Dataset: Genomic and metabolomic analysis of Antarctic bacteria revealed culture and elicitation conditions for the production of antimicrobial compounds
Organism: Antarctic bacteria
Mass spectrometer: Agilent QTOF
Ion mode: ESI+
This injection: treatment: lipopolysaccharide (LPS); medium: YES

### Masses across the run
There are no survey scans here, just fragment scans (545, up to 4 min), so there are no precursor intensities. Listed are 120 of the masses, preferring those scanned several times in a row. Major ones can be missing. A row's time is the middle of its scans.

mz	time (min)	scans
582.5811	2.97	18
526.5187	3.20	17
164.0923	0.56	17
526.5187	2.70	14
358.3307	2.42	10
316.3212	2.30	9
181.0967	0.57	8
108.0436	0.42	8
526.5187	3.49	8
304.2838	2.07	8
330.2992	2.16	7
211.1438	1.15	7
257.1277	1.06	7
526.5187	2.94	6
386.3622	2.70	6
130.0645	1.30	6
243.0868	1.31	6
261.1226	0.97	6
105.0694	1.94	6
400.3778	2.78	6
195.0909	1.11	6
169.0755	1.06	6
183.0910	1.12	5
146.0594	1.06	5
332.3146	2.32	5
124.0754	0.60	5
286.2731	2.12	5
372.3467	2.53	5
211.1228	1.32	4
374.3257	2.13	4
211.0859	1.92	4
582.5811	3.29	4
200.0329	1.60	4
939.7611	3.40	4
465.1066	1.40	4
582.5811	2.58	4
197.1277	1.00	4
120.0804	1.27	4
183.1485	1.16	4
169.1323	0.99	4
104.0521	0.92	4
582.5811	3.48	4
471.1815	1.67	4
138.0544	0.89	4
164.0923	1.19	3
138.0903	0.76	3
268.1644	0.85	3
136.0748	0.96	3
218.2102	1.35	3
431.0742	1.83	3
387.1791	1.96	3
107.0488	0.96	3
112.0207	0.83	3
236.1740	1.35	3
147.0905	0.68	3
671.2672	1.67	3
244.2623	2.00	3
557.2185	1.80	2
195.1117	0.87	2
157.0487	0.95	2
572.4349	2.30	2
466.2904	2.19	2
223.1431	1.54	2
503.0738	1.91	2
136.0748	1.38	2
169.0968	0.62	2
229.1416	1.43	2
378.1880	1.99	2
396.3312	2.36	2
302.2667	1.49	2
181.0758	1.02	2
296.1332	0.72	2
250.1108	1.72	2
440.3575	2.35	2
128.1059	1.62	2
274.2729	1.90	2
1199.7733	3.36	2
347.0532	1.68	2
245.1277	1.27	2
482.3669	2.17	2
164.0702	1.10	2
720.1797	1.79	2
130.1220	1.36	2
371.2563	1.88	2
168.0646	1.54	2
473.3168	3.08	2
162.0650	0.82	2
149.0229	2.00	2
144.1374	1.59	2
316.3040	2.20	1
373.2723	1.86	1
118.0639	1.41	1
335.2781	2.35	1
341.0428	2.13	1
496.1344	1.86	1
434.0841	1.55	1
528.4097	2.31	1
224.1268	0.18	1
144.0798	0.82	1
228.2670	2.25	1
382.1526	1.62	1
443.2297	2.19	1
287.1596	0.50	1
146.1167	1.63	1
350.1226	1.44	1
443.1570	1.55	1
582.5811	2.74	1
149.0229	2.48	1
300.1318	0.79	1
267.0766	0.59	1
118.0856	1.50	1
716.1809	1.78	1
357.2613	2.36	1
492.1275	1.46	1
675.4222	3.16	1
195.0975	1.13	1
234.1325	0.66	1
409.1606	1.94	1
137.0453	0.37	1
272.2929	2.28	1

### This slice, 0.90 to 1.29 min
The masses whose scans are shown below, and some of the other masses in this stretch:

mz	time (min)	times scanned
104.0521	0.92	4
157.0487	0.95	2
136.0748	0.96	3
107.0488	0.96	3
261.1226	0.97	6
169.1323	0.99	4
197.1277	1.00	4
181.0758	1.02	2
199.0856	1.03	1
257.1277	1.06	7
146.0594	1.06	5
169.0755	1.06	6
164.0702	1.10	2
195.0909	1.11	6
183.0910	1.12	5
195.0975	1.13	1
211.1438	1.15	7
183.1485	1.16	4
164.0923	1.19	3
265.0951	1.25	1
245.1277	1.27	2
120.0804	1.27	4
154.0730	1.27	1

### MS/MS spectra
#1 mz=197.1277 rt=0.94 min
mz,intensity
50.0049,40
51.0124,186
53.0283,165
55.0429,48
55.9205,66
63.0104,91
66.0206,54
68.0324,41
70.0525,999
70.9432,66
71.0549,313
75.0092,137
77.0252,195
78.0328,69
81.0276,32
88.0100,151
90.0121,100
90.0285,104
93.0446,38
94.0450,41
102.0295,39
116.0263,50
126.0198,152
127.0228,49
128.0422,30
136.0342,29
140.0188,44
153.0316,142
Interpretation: Ion formula probably C10H17N2O2+. A better scan would help confirm this. (p = 0.85).
Annotated peaks: 78.0328 C5H4N+
Candidates for C10H16N2O2 [M+H]+, with the chance of each: 2-(pyrrolidine-1-carbonyl)pyrrolidine-1-carbaldehyde, O=CN1CCCC1C(=O)N1CCCC1, p=0.13 | not listed, p=0.87

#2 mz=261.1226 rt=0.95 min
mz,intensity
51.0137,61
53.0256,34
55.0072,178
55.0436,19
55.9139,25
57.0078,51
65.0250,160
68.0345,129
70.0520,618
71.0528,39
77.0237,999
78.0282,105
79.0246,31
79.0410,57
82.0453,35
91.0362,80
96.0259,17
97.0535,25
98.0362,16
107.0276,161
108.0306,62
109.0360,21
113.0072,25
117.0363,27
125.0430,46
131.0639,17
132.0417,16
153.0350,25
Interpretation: Likely cyclo(tyrosyl-prolyl), O=C1NC(Cc2ccc(O)cc2)C(=O)N2CCCC12 or a close isomer (C14H16N2O3, [M+H]+). A better scan would help confirm this. (p = 0.86).
Annotated peaks: 77.0237 C2H5O3+

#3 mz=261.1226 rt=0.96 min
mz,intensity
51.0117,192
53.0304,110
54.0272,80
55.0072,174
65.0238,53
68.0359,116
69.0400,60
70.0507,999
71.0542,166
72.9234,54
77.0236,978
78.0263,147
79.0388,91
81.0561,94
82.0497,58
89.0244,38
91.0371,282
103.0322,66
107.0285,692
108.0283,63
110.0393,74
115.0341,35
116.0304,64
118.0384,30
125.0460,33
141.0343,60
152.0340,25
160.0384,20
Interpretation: Likely cyclo(tyrosyl-prolyl), O=C1NC(Cc2ccc(O)cc2)C(=O)N2CCCC12 or a close isomer (C14H16N2O3, [M+H]+). (p = 0.86). Class: Carboxylic acids and derivatives. A better scan would help confirm this.
Annotated peaks: 65.0238 CH5O3+ | 77.0236 C2H5O3+ | 79.0388 C2H7O3+ | 91.0371 C3H7O3+

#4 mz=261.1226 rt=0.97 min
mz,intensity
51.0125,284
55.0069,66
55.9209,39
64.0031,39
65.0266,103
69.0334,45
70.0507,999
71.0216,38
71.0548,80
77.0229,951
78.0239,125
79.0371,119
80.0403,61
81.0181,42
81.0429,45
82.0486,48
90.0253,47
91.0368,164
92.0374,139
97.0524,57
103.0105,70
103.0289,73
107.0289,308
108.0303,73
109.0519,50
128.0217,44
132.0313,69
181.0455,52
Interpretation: Likely cyclo(tyrosyl-prolyl), O=C1NC(Cc2ccc(O)cc2)C(=O)N2CCCC12 or a close isomer (C14H16N2O3, [M+H]+). (p = 0.86). Class: Carboxylic acids and derivatives. A better scan would help confirm this.
Annotated peaks: 69.0334 C4H5O+ | 77.0229 C2H5O3+ | 79.0371 C2H7O3+ | 81.0429 C4H5N2+

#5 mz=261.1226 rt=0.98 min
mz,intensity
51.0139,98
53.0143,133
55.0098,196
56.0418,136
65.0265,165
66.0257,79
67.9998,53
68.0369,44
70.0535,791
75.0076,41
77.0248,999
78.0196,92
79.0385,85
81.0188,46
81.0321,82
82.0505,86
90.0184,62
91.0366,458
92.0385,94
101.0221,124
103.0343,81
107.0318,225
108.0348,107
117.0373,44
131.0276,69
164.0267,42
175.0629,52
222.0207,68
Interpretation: Likely cyclo(tyrosyl-prolyl), O=C1NC(Cc2ccc(O)cc2)C(=O)N2CCCC12 or a close isomer (C14H16N2O3, [M+H]+). (p = 0.86). Class: Carboxylic acids and derivatives. A better scan would help confirm this.
Annotated peaks: 53.0143 C2HN2+ | 75.0076 C2H3O3+ | 78.0196 CH4NO3+ | 79.0385 C2H7O3+ | 81.0321 C5H5O+ | 90.0184 C2H4NO3+ | 101.0221 C4H5O3+

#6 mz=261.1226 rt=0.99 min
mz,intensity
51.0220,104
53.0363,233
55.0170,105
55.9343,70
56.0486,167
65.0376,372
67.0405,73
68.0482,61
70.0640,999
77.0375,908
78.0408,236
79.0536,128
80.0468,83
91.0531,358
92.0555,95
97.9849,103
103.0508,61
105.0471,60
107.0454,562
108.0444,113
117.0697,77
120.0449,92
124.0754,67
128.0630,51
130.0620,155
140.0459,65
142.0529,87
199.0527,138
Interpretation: Likely cyclo(tyrosyl-prolyl), O=C1NC(Cc2ccc(O)cc2)C(=O)N2CCCC12 or a close isomer (C14H16N2O3, [M+H]+). (p = 0.88). Class: Carboxylic acids and derivatives.
Annotated peaks: 51.0220 C4H3+ | 55.0170 C3H3O+ | 56.0486 C3H6N+ | 65.0376 C5H5+ | 68.0482 C4H6N+ | 70.0640 C4H8N+ | 77.0375 C6H5+ | 79.0536 C6H7+ | 91.0531 C7H7+ | 103.0508 C3H7N2O2+ | 107.0454 C2H7N2O3+ | 108.0444 C6H6NO+ | 117.0697 C9H9+ | 120.0449 C7H6NO+ | 124.0754 C7H10NO+

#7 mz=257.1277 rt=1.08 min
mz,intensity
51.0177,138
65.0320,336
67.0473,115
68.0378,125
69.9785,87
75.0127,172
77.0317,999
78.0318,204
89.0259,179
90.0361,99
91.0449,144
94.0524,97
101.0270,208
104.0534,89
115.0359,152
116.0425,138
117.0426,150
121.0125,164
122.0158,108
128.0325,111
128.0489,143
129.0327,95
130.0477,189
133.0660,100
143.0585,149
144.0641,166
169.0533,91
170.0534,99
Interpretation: Ion formula probably C15H17N2O2+. A better scan would help confirm this. Some main peaks are unassigned, so the spectrum may be mixed.

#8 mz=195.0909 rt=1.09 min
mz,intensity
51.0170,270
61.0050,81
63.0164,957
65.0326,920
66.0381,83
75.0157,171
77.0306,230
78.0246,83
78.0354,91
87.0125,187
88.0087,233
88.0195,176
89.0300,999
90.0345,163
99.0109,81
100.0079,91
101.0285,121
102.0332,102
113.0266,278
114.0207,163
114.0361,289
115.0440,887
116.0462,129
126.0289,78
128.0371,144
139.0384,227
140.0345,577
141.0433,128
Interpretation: Composition C13H11N2+; not identified further. A better scan would help confirm this. Some main peaks are unassigned, so the spectrum may be mixed.

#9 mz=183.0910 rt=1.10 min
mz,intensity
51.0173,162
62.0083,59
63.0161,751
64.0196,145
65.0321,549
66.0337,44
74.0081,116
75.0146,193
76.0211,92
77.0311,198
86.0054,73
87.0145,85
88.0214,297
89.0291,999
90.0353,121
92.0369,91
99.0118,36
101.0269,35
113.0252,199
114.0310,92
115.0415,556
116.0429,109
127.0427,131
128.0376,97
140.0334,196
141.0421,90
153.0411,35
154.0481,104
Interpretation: Ion formula probably C12H11N2+. A better scan would help confirm this. Some main peaks are unassigned, so the spectrum may be mixed.

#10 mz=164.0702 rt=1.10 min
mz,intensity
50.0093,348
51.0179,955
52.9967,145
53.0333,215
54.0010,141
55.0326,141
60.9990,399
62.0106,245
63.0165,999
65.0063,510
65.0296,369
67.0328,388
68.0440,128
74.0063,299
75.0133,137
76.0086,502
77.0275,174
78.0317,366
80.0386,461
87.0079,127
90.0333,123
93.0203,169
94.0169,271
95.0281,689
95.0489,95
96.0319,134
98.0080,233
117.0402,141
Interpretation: Ion formula probably C9H10NO2+. A better scan would help confirm this. Some main peaks are unassigned, so the spectrum may be mixed.

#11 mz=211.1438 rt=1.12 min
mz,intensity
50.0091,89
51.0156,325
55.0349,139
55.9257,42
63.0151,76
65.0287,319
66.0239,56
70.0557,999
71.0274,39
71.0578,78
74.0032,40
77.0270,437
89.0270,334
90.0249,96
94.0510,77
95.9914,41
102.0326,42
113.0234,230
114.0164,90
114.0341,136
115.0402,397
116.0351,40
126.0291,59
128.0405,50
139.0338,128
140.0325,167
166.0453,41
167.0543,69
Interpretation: Ion formula probably C11H19N2O2+. A better scan would help confirm this. Some main peaks are unassigned, so the spectrum may be mixed.

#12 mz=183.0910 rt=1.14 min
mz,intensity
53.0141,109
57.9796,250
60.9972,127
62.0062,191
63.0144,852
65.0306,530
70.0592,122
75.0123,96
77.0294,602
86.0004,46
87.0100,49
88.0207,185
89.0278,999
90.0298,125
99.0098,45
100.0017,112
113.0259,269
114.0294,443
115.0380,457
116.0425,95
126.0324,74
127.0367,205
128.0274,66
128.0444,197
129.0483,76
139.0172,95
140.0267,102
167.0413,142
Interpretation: Ion formula probably C12H11N2+. A better scan would help confirm this. Some main peaks are unassigned, so the spectrum may be mixed.

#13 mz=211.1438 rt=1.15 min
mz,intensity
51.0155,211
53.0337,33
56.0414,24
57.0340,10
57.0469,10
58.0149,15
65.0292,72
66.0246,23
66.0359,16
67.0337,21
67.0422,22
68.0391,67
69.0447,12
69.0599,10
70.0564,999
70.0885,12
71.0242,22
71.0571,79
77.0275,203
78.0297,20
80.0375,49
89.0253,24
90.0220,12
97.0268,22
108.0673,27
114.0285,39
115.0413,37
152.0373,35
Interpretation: Ion formula probably C11H19N2O2+. A better scan would help confirm this. Some main peaks are unassigned, so the spectrum may be mixed.

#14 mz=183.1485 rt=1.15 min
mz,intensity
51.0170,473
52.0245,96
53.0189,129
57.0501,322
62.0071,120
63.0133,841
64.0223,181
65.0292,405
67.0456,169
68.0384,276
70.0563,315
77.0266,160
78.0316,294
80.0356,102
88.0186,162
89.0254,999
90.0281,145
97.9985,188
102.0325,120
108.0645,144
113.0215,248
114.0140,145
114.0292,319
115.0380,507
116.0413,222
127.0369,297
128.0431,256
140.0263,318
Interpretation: Ion formula probably C10H19N2O+. A better scan would help confirm this. Some main peaks are unassigned, so the spectrum may be mixed.

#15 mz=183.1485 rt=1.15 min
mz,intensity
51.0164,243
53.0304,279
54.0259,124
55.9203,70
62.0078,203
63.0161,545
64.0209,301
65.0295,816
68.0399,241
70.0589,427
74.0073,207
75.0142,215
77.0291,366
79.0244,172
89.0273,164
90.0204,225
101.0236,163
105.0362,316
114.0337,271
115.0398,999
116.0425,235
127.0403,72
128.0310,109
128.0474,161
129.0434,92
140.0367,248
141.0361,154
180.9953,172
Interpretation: Ion formula probably C10H19N2O+. A better scan would help confirm this. Some main peaks are unassigned, so the spectrum may be mixed.

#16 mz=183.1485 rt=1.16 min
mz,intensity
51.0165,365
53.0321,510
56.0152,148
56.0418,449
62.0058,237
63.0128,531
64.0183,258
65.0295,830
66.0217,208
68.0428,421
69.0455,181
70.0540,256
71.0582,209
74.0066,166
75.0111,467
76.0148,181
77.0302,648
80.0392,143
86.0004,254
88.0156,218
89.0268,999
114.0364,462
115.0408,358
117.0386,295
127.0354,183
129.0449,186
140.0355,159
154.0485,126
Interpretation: Ion formula probably C10H19N2O+. A better scan would help confirm this. Some main peaks are unassigned, so the spectrum may be mixed.

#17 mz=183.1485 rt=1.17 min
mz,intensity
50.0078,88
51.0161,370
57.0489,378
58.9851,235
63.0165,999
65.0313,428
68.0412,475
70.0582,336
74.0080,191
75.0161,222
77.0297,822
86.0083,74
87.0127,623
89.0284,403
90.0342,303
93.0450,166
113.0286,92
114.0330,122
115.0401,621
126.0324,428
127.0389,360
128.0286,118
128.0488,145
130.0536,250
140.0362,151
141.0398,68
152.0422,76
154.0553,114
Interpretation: Ion formula probably C10H19N2O+. A better scan would help confirm this. Some main peaks are unassigned, so the spectrum may be mixed.

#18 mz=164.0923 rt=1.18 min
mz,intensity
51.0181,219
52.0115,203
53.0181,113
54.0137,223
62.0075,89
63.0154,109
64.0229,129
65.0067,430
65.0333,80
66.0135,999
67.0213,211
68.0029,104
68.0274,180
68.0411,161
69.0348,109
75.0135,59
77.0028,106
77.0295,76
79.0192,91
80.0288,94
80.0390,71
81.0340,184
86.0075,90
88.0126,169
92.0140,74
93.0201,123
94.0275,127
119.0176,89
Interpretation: Composition C7H10N5+; not identified further. A better scan would help confirm this. Some main peaks are unassigned, so the spectrum may be mixed.

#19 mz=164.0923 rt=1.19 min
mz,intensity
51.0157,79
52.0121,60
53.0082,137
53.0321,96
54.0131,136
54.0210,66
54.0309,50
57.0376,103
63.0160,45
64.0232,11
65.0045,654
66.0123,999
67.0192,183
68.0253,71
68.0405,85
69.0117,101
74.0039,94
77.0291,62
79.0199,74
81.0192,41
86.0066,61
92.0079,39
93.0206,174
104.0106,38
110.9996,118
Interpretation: Composition C7H10N5+; not identified further. A better scan would help confirm this. Some main peaks are unassigned, so the spectrum may be mixed.

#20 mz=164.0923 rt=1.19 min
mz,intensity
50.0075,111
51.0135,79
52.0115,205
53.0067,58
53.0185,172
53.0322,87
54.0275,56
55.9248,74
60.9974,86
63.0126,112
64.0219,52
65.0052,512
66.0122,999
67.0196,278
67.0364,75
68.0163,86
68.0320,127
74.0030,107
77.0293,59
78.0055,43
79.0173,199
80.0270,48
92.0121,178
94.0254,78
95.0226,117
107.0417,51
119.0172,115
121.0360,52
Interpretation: Composition C7H10N5+; not identified further. A better scan would help confirm this. Some main peaks are unassigned, so the spectrum may be mixed.

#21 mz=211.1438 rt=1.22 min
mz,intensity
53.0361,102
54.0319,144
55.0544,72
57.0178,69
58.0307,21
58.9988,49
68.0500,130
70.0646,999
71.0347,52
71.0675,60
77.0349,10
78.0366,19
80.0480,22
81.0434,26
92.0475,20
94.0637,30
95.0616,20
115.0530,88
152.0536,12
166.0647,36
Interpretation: [M+H]+ of C11H18N2O2; a weak lead is Cyclo(proline-leucine), CC(C)CC1NC(=O)C2CCCN2C1=O or something close to it. (p = 0.55). Class: Carboxylic acids and derivatives.
Annotated peaks: 55.0544 C4H7+ | 68.0500 C4H6N+ | 70.0646 C4H8N+ | 115.0530 C9H7+

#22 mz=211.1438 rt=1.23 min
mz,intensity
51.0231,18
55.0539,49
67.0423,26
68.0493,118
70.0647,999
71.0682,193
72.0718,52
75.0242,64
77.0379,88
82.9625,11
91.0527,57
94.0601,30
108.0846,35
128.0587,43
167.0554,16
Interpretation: [M+H]+ of C11H18N2O2; a weak lead is Cyclo(proline-leucine), CC(C)CC1NC(=O)C2CCCN2C1=O or something close to it. (p = 0.50). Class: Carboxylic acids and derivatives.
Annotated peaks: 55.0539 C4H7+ | 68.0493 C4H6N+ | 70.0647 C4H8N+ | 77.0379 C6H5+ | 91.0527 C7H7+

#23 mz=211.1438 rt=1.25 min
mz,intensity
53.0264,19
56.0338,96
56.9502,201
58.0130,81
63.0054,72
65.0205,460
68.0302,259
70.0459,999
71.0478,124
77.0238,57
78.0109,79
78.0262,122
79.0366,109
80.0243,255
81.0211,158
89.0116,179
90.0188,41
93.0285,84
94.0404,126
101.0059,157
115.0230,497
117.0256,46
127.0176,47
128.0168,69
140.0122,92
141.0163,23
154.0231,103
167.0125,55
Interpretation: Ion formula probably C11H19N2O2+. A better scan would help confirm this. Some main peaks are unassigned, so the spectrum may be mixed.

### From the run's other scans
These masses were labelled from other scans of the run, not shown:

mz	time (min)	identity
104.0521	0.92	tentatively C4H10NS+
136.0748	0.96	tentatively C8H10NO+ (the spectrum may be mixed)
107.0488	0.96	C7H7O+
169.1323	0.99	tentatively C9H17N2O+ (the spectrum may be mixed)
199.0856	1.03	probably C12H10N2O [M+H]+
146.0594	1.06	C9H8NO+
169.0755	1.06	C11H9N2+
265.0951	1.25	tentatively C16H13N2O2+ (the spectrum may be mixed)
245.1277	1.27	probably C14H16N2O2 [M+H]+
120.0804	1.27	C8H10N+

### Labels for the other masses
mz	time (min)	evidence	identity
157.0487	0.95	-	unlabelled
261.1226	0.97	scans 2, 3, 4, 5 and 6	likely cyclo(tyrosyl-prolyl) or an isomer, C14H16N2O3 [M+H]+
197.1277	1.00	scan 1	tentatively C10H17N2O2+
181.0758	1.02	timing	probably [M+H-H2O]+ of the molecule that gives 199.0856 (C12H10N2O)
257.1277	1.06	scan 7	tentatively C15H17N2O2+ (the spectrum may be mixed)
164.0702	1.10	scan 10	tentatively C9H10NO2+ (the spectrum may be mixed)
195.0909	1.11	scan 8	probably C13H11N2+ (the spectrum may be mixed)
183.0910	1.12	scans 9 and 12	tentatively C12H11N2+ (the spectrum may be mixed)
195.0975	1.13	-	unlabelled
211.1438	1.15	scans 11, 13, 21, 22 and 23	tentatively Cyclo(proline-leucine) or an isomer, C11H18N2O2 [M+H]+
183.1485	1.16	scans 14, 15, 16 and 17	tentatively C10H19N2O+ (the spectrum may be mixed)
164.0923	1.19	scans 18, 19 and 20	probably C7H10N5+ (the spectrum may be mixed)
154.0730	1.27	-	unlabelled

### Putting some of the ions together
- At 1.03 min, 2 masses probably come from one molecule, C12H10N2O: 199.0856 [M+H]+ and 181.0758 [M+H-H2O]+.